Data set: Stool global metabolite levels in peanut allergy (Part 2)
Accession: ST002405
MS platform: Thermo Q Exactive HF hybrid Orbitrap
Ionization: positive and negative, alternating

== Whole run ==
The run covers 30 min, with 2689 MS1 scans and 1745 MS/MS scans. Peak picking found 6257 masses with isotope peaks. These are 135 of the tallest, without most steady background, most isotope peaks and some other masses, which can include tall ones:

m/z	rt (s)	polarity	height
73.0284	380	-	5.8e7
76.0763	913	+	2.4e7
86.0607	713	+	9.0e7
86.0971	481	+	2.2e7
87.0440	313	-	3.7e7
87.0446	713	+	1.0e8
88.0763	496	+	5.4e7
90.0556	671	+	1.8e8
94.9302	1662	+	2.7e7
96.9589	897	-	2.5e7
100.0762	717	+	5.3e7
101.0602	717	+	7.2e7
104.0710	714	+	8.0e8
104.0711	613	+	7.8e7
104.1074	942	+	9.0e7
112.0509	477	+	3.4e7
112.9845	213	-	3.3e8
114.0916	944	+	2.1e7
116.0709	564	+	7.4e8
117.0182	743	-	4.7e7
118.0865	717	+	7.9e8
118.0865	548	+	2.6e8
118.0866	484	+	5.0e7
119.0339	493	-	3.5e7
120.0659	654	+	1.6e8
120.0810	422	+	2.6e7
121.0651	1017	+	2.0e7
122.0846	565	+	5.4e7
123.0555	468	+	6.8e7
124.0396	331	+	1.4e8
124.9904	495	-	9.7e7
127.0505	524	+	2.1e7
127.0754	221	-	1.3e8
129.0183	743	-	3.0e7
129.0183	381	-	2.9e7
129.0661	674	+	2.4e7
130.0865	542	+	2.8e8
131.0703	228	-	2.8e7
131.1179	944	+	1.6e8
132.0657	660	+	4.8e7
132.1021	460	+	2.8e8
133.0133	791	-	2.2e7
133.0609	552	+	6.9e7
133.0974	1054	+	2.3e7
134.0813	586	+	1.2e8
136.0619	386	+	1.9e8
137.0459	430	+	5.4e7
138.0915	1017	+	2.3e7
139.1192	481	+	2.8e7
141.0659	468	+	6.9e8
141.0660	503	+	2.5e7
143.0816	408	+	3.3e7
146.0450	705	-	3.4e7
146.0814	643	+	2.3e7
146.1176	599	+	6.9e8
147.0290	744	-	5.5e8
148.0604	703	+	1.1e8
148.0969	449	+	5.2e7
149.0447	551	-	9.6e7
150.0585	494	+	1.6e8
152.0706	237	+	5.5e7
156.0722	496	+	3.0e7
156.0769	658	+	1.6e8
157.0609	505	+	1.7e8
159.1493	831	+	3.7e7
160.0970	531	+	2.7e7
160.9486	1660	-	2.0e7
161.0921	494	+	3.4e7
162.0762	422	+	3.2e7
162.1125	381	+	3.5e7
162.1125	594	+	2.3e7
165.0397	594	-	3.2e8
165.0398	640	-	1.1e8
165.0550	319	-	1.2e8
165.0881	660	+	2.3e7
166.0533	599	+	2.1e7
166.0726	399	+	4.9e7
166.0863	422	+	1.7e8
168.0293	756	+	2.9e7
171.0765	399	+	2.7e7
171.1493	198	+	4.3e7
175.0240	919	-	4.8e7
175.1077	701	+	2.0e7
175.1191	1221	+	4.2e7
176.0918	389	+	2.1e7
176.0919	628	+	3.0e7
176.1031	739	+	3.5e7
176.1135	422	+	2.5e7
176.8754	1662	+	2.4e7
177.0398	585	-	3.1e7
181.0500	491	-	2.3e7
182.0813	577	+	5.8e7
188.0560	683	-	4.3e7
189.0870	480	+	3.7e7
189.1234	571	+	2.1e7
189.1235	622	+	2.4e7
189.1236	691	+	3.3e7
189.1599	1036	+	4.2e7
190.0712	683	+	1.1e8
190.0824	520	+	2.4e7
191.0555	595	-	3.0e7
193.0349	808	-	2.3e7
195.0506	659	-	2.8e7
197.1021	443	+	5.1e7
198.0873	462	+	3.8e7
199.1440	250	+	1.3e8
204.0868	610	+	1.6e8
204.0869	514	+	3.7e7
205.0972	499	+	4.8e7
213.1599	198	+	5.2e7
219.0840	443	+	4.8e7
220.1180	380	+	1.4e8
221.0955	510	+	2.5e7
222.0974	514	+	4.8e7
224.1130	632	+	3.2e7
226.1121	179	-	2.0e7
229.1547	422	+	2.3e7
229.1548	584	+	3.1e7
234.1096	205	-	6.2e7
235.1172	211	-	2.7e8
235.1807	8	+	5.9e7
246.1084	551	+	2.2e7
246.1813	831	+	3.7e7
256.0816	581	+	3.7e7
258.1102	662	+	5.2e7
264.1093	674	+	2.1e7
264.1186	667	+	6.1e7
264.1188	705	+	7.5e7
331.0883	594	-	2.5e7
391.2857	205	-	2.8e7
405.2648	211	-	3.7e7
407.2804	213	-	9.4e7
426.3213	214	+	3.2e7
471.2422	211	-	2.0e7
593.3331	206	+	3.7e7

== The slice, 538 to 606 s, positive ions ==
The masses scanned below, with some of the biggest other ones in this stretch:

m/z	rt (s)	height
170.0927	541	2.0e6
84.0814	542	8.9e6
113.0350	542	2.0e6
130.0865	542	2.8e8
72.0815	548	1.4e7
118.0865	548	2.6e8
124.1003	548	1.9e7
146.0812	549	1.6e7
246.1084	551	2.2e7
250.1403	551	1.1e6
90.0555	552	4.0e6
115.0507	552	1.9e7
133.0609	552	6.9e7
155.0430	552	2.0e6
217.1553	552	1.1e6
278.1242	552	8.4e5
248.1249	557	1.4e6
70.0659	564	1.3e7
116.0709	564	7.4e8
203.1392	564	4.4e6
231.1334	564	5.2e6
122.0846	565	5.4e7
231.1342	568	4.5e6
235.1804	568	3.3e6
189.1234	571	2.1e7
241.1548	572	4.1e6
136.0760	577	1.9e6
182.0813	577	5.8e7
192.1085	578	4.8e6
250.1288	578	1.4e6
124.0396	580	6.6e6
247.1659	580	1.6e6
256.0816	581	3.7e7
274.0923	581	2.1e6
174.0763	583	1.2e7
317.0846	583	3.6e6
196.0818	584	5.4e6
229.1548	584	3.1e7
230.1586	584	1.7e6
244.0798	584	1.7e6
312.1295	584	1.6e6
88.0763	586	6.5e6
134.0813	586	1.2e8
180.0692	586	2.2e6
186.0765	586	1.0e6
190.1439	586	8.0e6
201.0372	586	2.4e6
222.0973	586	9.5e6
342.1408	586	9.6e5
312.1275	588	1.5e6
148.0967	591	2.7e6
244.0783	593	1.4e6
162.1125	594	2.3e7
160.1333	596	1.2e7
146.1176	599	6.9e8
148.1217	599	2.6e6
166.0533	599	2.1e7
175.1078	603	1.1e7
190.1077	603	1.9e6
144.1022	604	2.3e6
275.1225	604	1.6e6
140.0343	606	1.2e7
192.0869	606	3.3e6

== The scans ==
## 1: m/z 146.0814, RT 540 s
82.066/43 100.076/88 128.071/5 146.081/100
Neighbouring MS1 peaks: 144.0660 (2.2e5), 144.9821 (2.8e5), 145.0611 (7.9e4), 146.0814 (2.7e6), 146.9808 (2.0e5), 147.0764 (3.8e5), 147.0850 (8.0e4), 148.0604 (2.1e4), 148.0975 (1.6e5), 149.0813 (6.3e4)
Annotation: C6H12NO3+; most likely C6H11NO3 as [M+H]+. No structure assigned. (p = 0.99). Likely class: Carboxylic acids and derivatives.
Ranked candidates for C6H11NO3 [M+H]+: 22% CN1CC(O)CC1C(=O)O; 9% O=C(O)C1CCC(O)CN1; 69% other
Fragment ions: 82.066 C5H8N+; 100.076 C5H10NO+; 128.071 C6H10NO2+; 146.081 C6H12NO3+ precursor

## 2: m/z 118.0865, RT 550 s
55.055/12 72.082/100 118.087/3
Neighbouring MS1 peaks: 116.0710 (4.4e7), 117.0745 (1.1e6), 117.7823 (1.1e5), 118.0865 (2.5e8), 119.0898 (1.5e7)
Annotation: Composition C5H12NO2+; not identified further. (p = 1.00). Likely class: Carboxylic acids and derivatives.
Fragment ions: 55.055 C4H7+; 72.082 C4H10N+; 118.087 C5H12NO2+ precursor

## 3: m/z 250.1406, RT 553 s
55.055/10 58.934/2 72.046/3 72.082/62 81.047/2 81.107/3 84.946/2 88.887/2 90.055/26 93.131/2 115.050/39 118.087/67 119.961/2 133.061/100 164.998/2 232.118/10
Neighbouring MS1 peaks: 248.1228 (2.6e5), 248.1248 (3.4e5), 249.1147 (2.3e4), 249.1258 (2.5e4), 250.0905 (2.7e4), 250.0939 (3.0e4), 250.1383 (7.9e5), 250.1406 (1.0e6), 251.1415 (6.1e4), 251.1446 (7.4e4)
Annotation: Small ions: 118.087 C5H12NO2+, 115.050 C4H7N2O2+, 90.055 C3H8NO2+, 72.082 C4H10N+. Tentative formulas, best first: C9H20N3O5+, score 0.16. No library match.

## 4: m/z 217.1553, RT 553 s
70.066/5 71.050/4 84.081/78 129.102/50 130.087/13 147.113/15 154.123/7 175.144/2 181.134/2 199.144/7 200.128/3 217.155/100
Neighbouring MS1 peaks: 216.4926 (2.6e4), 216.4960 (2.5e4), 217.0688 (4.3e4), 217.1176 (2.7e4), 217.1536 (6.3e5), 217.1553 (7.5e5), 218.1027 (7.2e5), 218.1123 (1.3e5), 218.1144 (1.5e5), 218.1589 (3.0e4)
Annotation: Putatively Lys-C4:0 (C10H20N2O3, [M+H]+): C(=O)(CCC)NC(CCCCN)C(=O)O The spectrum does not separate it from C4:0 N-Acyl Lysine (CCCC(=O)NCCCCC(N)C(=O)O).
Fragment ions: 71.050 C4H7O+; 84.081 C5H10N+; 129.102 C6H13N2O+; 130.087 C6H12NO2+; 147.113 C6H15N2O2+; 154.123 C9H16NO+; 181.134 C10H17N2O+; 199.144 C10H19N2O2+; 200.128 C10H18NO3+; 217.155 C10H21N2O3+ precursor

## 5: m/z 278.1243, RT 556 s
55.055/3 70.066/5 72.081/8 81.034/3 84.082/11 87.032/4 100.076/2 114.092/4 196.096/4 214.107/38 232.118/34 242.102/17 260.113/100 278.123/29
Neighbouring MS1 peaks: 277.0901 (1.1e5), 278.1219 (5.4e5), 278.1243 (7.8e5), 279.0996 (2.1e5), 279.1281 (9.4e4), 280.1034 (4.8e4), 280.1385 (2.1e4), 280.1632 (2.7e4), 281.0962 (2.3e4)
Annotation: C11H20NO7+; most likely C11H19NO7 as [M+H]+. No structure assigned. (p = 0.95). Likely class: Carboxylic acids and derivatives.
Ranked candidates for C11H19NO7 [M+H]+: 26% N-(1-Deoxy-1-fructosyl)proline, O=C(O)C1CCCN1CC1(O)OC(CO)C(O)C1O; 16% O=C(O)C1CCCN1CC1(O)OCC(O)C(O)C1O; 4% O=C(OCC1OC(O)C(O)C(O)C1O)C1CCCN1; 4% O=CC(O)C(O)C(O)C(O)CN1CCCC1C(=O)O (in silico); 50% other
Fragment ions: 70.066 C4H8N+; 72.081 C4H10N+; 84.082 C5H10N+; 214.107 C10H16NO4+; 232.118 C10H18NO5+; 242.102 C11H16NO5+; 260.113 C11H18NO6+; 278.123 C11H20NO7+ precursor

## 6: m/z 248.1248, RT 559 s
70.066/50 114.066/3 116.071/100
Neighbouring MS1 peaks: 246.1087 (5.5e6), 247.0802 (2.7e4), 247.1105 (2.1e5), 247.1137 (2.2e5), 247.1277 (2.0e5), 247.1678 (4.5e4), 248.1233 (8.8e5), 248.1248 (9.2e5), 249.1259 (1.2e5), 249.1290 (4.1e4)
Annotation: Small ions: 116.071 C5H10NO2+, 70.066 C4H8N+. Commonly read as 70.066 (proline immonium), though other structures fit. Tentative formulas, best first: C9H18N3O5+, score 0.29. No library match.

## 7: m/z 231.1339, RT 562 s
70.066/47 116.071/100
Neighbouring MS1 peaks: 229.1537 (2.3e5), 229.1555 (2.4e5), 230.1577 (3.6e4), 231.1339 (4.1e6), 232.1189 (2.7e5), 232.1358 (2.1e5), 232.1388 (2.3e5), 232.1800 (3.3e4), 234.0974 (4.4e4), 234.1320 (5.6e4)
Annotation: Ion formula probably C10H19N2O4+. (p = 0.85). Likely class: Carboxylic acids and derivatives.
Fragment ions: 70.066 C4H8N+; 116.071 C5H10NO2+

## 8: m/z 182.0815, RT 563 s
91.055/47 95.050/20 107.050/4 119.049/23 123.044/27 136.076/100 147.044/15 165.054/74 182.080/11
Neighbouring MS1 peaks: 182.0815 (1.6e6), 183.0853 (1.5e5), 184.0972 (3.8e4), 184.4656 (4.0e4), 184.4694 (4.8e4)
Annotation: Putatively Tyrosine (C9H11NO3, [M+H]+): NC(Cc1ccc(O)cc1)C(=O)O. Compound class: Carboxylic acids and derivatives.
Fragment ions: 91.055 C7H7+; 95.050 C6H7O+; 107.050 C7H7O+; 119.049 C8H7O+; 123.044 C7H7O2+; 136.076 C8H10NO+; 147.044 C9H7O2+; 165.054 C9H9O3+; 182.080 C9H12NO3+ precursor

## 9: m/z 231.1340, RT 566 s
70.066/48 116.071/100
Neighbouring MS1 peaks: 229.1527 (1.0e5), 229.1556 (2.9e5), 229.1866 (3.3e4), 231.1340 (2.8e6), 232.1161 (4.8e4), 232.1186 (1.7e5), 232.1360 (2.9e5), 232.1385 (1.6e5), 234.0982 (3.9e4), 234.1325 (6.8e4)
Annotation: Composition C10H19N2O4+; not identified further. (p = 1.00). Likely class: Carboxylic acids and derivatives.
Fragment ions: 70.066 C4H8N+; 116.071 C5H10NO2+

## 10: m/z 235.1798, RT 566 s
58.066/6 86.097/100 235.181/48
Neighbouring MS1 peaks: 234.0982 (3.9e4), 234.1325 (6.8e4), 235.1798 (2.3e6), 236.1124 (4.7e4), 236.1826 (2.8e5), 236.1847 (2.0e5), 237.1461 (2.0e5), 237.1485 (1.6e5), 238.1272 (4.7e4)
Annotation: C14H23N2O+; most likely C14H22N2O as [M+H]+. No structure assigned. (p = 0.99).
Fragment ions: 58.066 C3H8N+; 86.097 C5H12N+; 235.181 C14H23N2O+ precursor

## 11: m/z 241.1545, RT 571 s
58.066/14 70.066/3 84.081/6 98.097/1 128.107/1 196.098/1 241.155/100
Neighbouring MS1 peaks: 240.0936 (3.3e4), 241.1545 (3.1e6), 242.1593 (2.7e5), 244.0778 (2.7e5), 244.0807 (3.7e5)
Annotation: Composition C12H21N2O3+; not identified further. (p = 1.00). Likely class: Carboxylic acids and derivatives.
Fragment ions: 58.066 C3H8N+; 70.066 C4H8N+; 84.081 C5H10N+; 98.097 C6H12N+; 196.098 C10H14NO3+; 241.155 C12H21N2O3+ precursor

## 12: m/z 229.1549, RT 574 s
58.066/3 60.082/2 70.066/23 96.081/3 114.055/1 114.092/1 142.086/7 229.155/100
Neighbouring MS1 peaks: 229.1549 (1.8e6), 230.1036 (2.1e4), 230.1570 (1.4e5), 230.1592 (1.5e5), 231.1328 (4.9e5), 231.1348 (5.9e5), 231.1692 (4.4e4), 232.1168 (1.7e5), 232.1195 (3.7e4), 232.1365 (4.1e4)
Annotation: Composition C11H21N2O3+; not identified further. (p = 0.99). Likely class: Carboxylic acids and derivatives.
Fragment ions: 58.066 C3H8N+; 60.082 C3H10N+; 70.066 C4H8N+; 96.081 C6H10N+; 114.055 C5H8NO2+; 114.092 C6H12NO+; 142.086 C7H12NO2+; 229.155 C11H21N2O3+ precursor

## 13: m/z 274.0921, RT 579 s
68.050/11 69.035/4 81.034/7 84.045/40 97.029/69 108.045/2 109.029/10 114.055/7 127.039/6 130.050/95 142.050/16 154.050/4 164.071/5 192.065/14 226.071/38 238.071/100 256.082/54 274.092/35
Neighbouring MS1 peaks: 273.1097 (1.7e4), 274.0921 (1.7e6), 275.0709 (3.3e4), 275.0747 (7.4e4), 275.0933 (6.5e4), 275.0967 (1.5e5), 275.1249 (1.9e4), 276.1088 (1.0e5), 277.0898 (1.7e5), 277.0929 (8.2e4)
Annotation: Composition C11H16NO7+; not identified further. (p = 0.99). Likely class: Carboxylic acids and derivatives.
Ranked candidates for C11H17NO8 [M+H-H2O]+: 12% N-Fructosyl pyroglutamate, O=C(O)C1CCC(=O)N1CC1(O)OC(CO)C(O)C1O; 7% O=C(O)C1CCC(=O)N1CC1(O)OCC(O)C(O)C1O; 4% O=C(CN1C(=O)CCC1C(=O)O)C(O)C(O)C(O)CO; 77% other
Fragment ions: 68.050 C4H6N+; 69.035 C4H5O+; 81.034 C5H5O+; 84.045 C4H6NO+; 97.029 C5H5O2+; 109.029 C6H5O2+; 114.055 C5H8NO2+; 127.039 C6H7O3+; 130.050 C5H8NO3+; 142.050 C6H8NO3+; 154.050 C7H8NO3+; 164.071 C9H10NO2+; 192.065 C10H10NO3+; 226.071 C10H12NO5+; 238.071 C11H12NO5+; 256.082 C11H14NO6+; 274.092 C11H16NO7+ precursor

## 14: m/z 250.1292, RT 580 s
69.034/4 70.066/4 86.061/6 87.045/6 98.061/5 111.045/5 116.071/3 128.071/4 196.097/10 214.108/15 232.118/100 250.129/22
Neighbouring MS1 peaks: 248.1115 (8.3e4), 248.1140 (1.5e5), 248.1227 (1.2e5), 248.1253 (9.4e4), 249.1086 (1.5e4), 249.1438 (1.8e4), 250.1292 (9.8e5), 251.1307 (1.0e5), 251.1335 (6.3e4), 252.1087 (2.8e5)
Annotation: Level 3: related to the [M+H]+ ion of a known compound, O=CC(NCC(O)C(O)CO)C(O)C(O)C(O)CO, with -H2O2 (-34.0055 Da). That gives C10H19NO6 ([M+H]+). The scaffold is a hypothesis.
Fragment ions: 69.034 C4H5O+; 70.066 C4H8N+; 86.061 C4H8NO+; 87.045 C4H7O2+; 98.061 C5H8NO+; 128.071 C6H10NO2+; 196.097 C10H14NO3+; 214.108 C10H16NO4+; 232.118 C10H18NO5+; 250.129 C10H20NO6+ precursor

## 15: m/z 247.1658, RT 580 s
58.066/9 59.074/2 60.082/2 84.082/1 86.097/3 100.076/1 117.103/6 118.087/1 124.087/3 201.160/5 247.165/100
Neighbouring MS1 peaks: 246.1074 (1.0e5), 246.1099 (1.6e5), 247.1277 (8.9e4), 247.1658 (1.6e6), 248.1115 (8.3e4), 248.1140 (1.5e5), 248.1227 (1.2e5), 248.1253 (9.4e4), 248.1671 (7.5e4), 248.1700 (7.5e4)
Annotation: Composition C11H23N2O4+; not identified further. This ion alone may not settle the call. (p = 0.97).
Fragment ions: 58.066 C3H8N+; 60.082 C3H10N+; 84.082 C5H10N+; 86.097 C5H12N+; 100.076 C5H10NO+; 117.103 C5H13N2O+; 118.087 C5H12NO2+; 201.160 C10H21N2O2+; 247.165 C11H23N2O4+ precursor

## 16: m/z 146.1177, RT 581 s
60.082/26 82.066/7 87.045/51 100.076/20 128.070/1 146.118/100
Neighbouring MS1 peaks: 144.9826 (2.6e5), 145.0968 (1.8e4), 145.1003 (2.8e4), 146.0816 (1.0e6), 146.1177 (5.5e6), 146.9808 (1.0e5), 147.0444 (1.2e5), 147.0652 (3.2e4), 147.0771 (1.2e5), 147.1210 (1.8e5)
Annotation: Composition C7H16NO2+; not identified further. (p = 1.00).
Fragment ions: 60.082 C3H10N+; 82.066 C5H8N+; 87.045 C4H7O2+; 100.076 C5H10NO+; 146.118 C7H16NO2+ precursor

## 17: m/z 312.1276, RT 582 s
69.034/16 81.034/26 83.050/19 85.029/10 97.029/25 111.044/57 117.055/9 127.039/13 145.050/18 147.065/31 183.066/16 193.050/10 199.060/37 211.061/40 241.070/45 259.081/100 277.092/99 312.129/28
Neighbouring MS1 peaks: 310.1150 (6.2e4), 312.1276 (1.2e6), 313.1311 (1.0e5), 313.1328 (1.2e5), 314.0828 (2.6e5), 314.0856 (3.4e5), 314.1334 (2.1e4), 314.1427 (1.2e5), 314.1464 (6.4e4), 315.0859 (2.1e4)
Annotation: Precursor loses H2O + NH3 to 277.092. Small ions: 117.055 C5H9O3+, 111.044 C6H7O2+, 97.029 C5H5O2+, 85.029 C4H5O2+, 83.050 C5H7O+, 81.034 C5H5O+. No formula scored well. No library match.

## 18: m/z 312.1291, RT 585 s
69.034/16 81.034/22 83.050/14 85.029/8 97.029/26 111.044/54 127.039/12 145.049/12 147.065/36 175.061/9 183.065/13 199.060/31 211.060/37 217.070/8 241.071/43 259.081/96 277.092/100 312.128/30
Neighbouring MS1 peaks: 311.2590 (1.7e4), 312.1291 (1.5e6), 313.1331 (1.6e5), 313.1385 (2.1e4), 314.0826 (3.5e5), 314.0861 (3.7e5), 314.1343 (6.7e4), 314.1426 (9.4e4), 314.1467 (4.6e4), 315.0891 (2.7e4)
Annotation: Ion formula probably C11H22NO9+. This ion alone may not settle the call. (p = 0.61).
Fragment ions: 69.034 C4H5O+; 81.034 C5H5O+; 83.050 C5H7O+; 85.029 C4H5O2+; 97.029 C5H5O2+; 111.044 C6H7O2+; 127.039 C6H7O3+; 145.049 C6H9O4+; 147.065 C6H11O4+; 175.061 C7H11O5+; 183.065 C9H11O4+; 199.060 C9H11O5+; 211.060 C10H11O5+; 217.070 C9H13O6+; 241.071 C11H13O6+; 259.081 C11H15O7+; 277.092 C11H17O8+; 312.128 C11H22NO9+ precursor

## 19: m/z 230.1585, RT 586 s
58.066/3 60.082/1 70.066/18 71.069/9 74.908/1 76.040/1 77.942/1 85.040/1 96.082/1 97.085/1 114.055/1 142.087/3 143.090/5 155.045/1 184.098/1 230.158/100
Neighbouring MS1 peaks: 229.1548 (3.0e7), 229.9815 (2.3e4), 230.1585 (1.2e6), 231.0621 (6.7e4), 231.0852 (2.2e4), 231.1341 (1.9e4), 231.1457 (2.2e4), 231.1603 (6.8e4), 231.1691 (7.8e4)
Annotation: Composition C11H21N2O3+; not identified further. (p = 0.97) Likely class: Carboxylic acids and derivatives. What was isolated is the M+1 isotope of that ion.

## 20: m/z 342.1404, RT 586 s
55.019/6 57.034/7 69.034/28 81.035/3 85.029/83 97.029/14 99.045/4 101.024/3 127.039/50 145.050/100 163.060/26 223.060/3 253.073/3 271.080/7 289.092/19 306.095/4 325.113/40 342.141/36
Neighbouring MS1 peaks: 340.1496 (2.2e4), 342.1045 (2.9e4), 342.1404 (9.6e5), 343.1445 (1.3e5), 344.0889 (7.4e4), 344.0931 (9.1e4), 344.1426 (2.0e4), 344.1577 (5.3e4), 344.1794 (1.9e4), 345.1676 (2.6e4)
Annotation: C12H24NO10+; most likely C12H20O10 as [M+NH4]+. No structure assigned. (p = 0.97).
Ranked candidates for C12H20O10 [M+NH4]+: 11% bis-fructose 2',1:2,1'-dianhydride, OCC1OC2(COC3(CO2)OC(CO)C(O)C3O)C(O)C1O; 10% OCC1OC(O)C(O)C(O)C1OC1OC2COC(C2O)C1O; 10% OCC1OC2OCC3(OCC(O)C(O)C3O)OC2C(O)C1O; 10% OCC1OC2OC3C(OC(CO)C(O)C3O)OC2C(O)C1O; 9% OCC1OC2OCC3(OC(CO)C(O)C3O)OC2C(O)C1O; 50% other
Fragment ions: 55.019 C3H3O+; 57.034 C3H5O+; 69.034 C4H5O+; 85.029 C4H5O2+; 97.029 C5H5O2+; 99.045 C5H7O2+; 127.039 C6H7O3+; 145.050 C6H9O4+; 163.060 C6H11O5+; 271.080 C12H15O7+; 289.092 C12H17O8+; 325.113 C12H21O10+; 342.141 C12H24NO10+ precursor

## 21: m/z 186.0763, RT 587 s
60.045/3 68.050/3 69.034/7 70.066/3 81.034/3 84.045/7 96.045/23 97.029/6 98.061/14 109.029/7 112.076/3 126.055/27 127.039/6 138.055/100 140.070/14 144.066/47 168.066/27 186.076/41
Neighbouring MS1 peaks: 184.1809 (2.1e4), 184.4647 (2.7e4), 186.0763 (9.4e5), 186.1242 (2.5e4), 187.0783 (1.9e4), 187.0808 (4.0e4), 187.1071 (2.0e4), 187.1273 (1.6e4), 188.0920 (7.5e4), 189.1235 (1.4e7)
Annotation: Composition C8H12NO4+; not identified further. (p = 1.00). Likely class: Organooxygen compounds.
Fragment ions: 69.034 C4H5O+; 84.045 C4H6NO+; 96.045 C5H6NO+; 97.029 C5H5O2+; 98.061 C5H8NO+; 109.029 C6H5O2+; 126.055 C6H8NO2+; 127.039 C6H7O3+; 138.055 C7H8NO2+; 140.070 C7H10NO2+; 144.066 C6H10NO3+; 168.066 C8H10NO3+; 186.076 C8H12NO4+ precursor

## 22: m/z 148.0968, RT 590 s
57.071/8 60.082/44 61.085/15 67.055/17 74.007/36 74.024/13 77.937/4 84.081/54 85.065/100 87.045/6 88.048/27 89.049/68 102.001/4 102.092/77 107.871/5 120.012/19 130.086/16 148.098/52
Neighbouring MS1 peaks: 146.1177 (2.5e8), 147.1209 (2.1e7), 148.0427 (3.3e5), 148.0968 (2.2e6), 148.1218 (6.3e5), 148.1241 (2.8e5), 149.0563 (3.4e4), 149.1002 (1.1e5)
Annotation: Composition C6H14NO3+; not identified further. (p = 1.00). Likely class: Carboxylic acids and derivatives.
Fragment ions: 57.071 C4H9+; 60.082 C3H10N+; 67.055 C5H7+; 74.024 C2H4NO2+; 84.081 C5H10N+; 85.065 C5H9O+; 87.045 C4H7O2+; 102.092 C5H12NO+; 130.086 C6H12NO2+; 148.098 C6H14NO3+ precursor

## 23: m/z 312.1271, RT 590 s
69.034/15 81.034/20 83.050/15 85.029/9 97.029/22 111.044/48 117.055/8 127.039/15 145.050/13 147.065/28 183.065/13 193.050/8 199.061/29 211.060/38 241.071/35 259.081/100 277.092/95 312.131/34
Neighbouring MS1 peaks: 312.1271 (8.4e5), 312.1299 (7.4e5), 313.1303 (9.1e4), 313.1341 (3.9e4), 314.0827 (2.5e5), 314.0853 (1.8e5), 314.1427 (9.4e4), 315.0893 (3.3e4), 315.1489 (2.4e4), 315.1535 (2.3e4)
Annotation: Small ions: 117.055 C5H9O3+, 111.044 C6H7O2+, 97.029 C5H5O2+, 85.029 C4H5O2+, 83.050 C5H7O+, 81.034 C5H5O+, 69.034 C4H5O+. No formula scored well. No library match.

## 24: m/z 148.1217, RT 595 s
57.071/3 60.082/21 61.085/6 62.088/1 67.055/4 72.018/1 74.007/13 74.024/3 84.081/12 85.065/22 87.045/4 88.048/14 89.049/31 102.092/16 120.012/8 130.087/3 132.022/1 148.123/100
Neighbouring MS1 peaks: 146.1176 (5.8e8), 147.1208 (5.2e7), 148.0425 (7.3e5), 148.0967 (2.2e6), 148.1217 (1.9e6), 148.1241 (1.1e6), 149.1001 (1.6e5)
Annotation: Precursor loses C3H9N to 89.049. Small ions: 102.092 C5H12NO+. No formula scored well. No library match. The spectrum may be mixed.

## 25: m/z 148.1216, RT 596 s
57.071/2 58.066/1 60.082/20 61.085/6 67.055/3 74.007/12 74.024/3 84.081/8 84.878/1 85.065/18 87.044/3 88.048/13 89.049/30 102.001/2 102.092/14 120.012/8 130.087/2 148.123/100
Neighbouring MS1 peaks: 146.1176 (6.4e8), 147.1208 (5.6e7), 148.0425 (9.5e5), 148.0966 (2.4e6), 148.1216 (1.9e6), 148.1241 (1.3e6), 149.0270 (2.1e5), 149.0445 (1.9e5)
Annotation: Precursor loses C3H9N to 89.049. Small ions: 102.092 C5H12NO+. No formula scored well. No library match. The spectrum may be mixed.

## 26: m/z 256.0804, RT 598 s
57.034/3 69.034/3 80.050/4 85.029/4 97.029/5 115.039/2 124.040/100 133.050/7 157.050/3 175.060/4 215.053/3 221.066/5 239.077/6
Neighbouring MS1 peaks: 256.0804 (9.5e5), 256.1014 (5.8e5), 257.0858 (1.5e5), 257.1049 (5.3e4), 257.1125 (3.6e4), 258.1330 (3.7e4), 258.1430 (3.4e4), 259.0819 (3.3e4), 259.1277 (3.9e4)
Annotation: [M]+ of C11H14NO6, probably ribosylnicotinic acid, O=C([O-])c1ccc[n+](C2OC(CO)C(O)C2O)c1. (p = 0.82). Likely class: Organooxygen compounds.
Ranked candidates for C11H13NO6 [M]+: 82% ribosylnicotinic acid, O=C([O-])c1ccc[n+](C2OC(CO)C(O)C2O)c1; 18% other
Fragment ions: 85.029 C4H5O2+; 97.029 C5H5O2+; 124.040 C6H6NO2+ (piece *[n+]1cccc(C(=O)[O-])c1); 133.050 C5H9O4+ (piece *C1OC(CO)C(O)C1O)

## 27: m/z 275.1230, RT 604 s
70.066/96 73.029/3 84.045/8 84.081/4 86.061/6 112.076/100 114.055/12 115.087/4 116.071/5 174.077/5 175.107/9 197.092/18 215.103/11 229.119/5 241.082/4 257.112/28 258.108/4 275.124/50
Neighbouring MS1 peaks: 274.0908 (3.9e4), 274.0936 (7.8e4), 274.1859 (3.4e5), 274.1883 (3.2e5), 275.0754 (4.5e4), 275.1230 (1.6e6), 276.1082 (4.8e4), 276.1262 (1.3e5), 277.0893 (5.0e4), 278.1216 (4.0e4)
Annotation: C11H19N2O6+; most likely C11H18N2O6 as [M+H]+. No structure assigned. (p = 0.98). Likely class: Carboxylic acids and derivatives.
Ranked candidates for C11H18N2O6 [M+H]+: 19% CC(=O)NCCCC(NC(=O)CCC(=O)O)C(=O)O (in silico); 5% CC(=O)NC(CCCNC(=O)CCC(=O)O)C(=O)O (in silico); 76% other
Fragment ions: 70.066 C4H8N+; 84.045 C4H6NO+; 86.061 C4H8NO+; 112.076 C6H10NO+; 114.055 C5H8NO2+; 116.071 C5H10NO2+; 174.077 C7H12NO4+; 175.107 C7H15N2O3+; 197.092 C9H13N2O3+; 215.103 C9H15N2O4+; 229.119 C10H17N2O4+; 275.124 C11H19N2O6+ precursor

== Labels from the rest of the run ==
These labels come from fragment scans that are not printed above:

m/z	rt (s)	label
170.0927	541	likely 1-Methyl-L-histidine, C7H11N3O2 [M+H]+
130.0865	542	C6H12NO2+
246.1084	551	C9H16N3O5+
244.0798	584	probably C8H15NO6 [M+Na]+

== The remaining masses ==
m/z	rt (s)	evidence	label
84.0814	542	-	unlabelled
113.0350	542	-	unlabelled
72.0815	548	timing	probably an in-source fragment of the molecule that gives 118.0865 (C5H12NO2+)
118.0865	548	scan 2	C5H12NO2+
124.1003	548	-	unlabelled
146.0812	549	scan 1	probably C6H11NO3 [M+H]+
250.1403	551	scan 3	unlabelled
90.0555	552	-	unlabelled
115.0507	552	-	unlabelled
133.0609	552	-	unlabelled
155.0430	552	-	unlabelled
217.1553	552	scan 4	putatively Lys-C4:0 or an isomer, C10H20N2O3 [M+H]+
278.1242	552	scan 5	probably C11H19NO7 [M+H]+
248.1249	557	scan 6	unlabelled
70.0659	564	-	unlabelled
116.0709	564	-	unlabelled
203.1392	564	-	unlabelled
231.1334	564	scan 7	tentatively C10H19N2O4+
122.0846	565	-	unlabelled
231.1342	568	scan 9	C10H19N2O4+
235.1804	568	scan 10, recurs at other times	probably C14H22N2O [M+H]+ (perhaps background, or a peak's tail)
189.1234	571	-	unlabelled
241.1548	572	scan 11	C12H21N2O3+
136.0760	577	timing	probably an in-source fragment of the molecule that gives 182.0813 (putatively Tyrosine)
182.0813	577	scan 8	putatively Tyrosine, C9H11NO3 [M+H]+
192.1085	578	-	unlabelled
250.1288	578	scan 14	probably C10H19NO6 [M+H]+
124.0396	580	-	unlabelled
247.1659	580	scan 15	probably C11H23N2O4+
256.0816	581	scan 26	likely ribosylnicotinic acid, C11H14NO6 [M]+
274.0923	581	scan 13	C11H16NO7+
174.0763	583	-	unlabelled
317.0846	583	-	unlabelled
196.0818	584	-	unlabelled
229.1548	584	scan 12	C11H21N2O3+
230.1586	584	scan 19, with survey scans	probably an isotope peak of 229.1548
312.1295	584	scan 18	tentatively C11H22NO9+
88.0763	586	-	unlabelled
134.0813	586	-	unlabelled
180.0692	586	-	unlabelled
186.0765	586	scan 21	C8H12NO4+
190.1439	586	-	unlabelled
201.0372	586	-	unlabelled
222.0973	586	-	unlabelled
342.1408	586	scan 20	probably C12H20O10 [M+NH4]+
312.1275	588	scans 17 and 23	unlabelled
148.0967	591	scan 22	C6H14NO3+
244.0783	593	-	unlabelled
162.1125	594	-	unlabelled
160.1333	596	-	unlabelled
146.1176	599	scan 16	C7H16NO2+
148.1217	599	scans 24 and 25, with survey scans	probably an isotope peak of 146.1176
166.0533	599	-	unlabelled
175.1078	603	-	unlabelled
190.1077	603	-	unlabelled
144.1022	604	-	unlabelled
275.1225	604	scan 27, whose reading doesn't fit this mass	unlabelled
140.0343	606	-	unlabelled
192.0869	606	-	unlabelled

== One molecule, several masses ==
- At 577 s, 2 masses probably come from one molecule, putatively Tyrosine (C9H11NO3): 182.0813 [M+H]+ and 136.0760 fragment.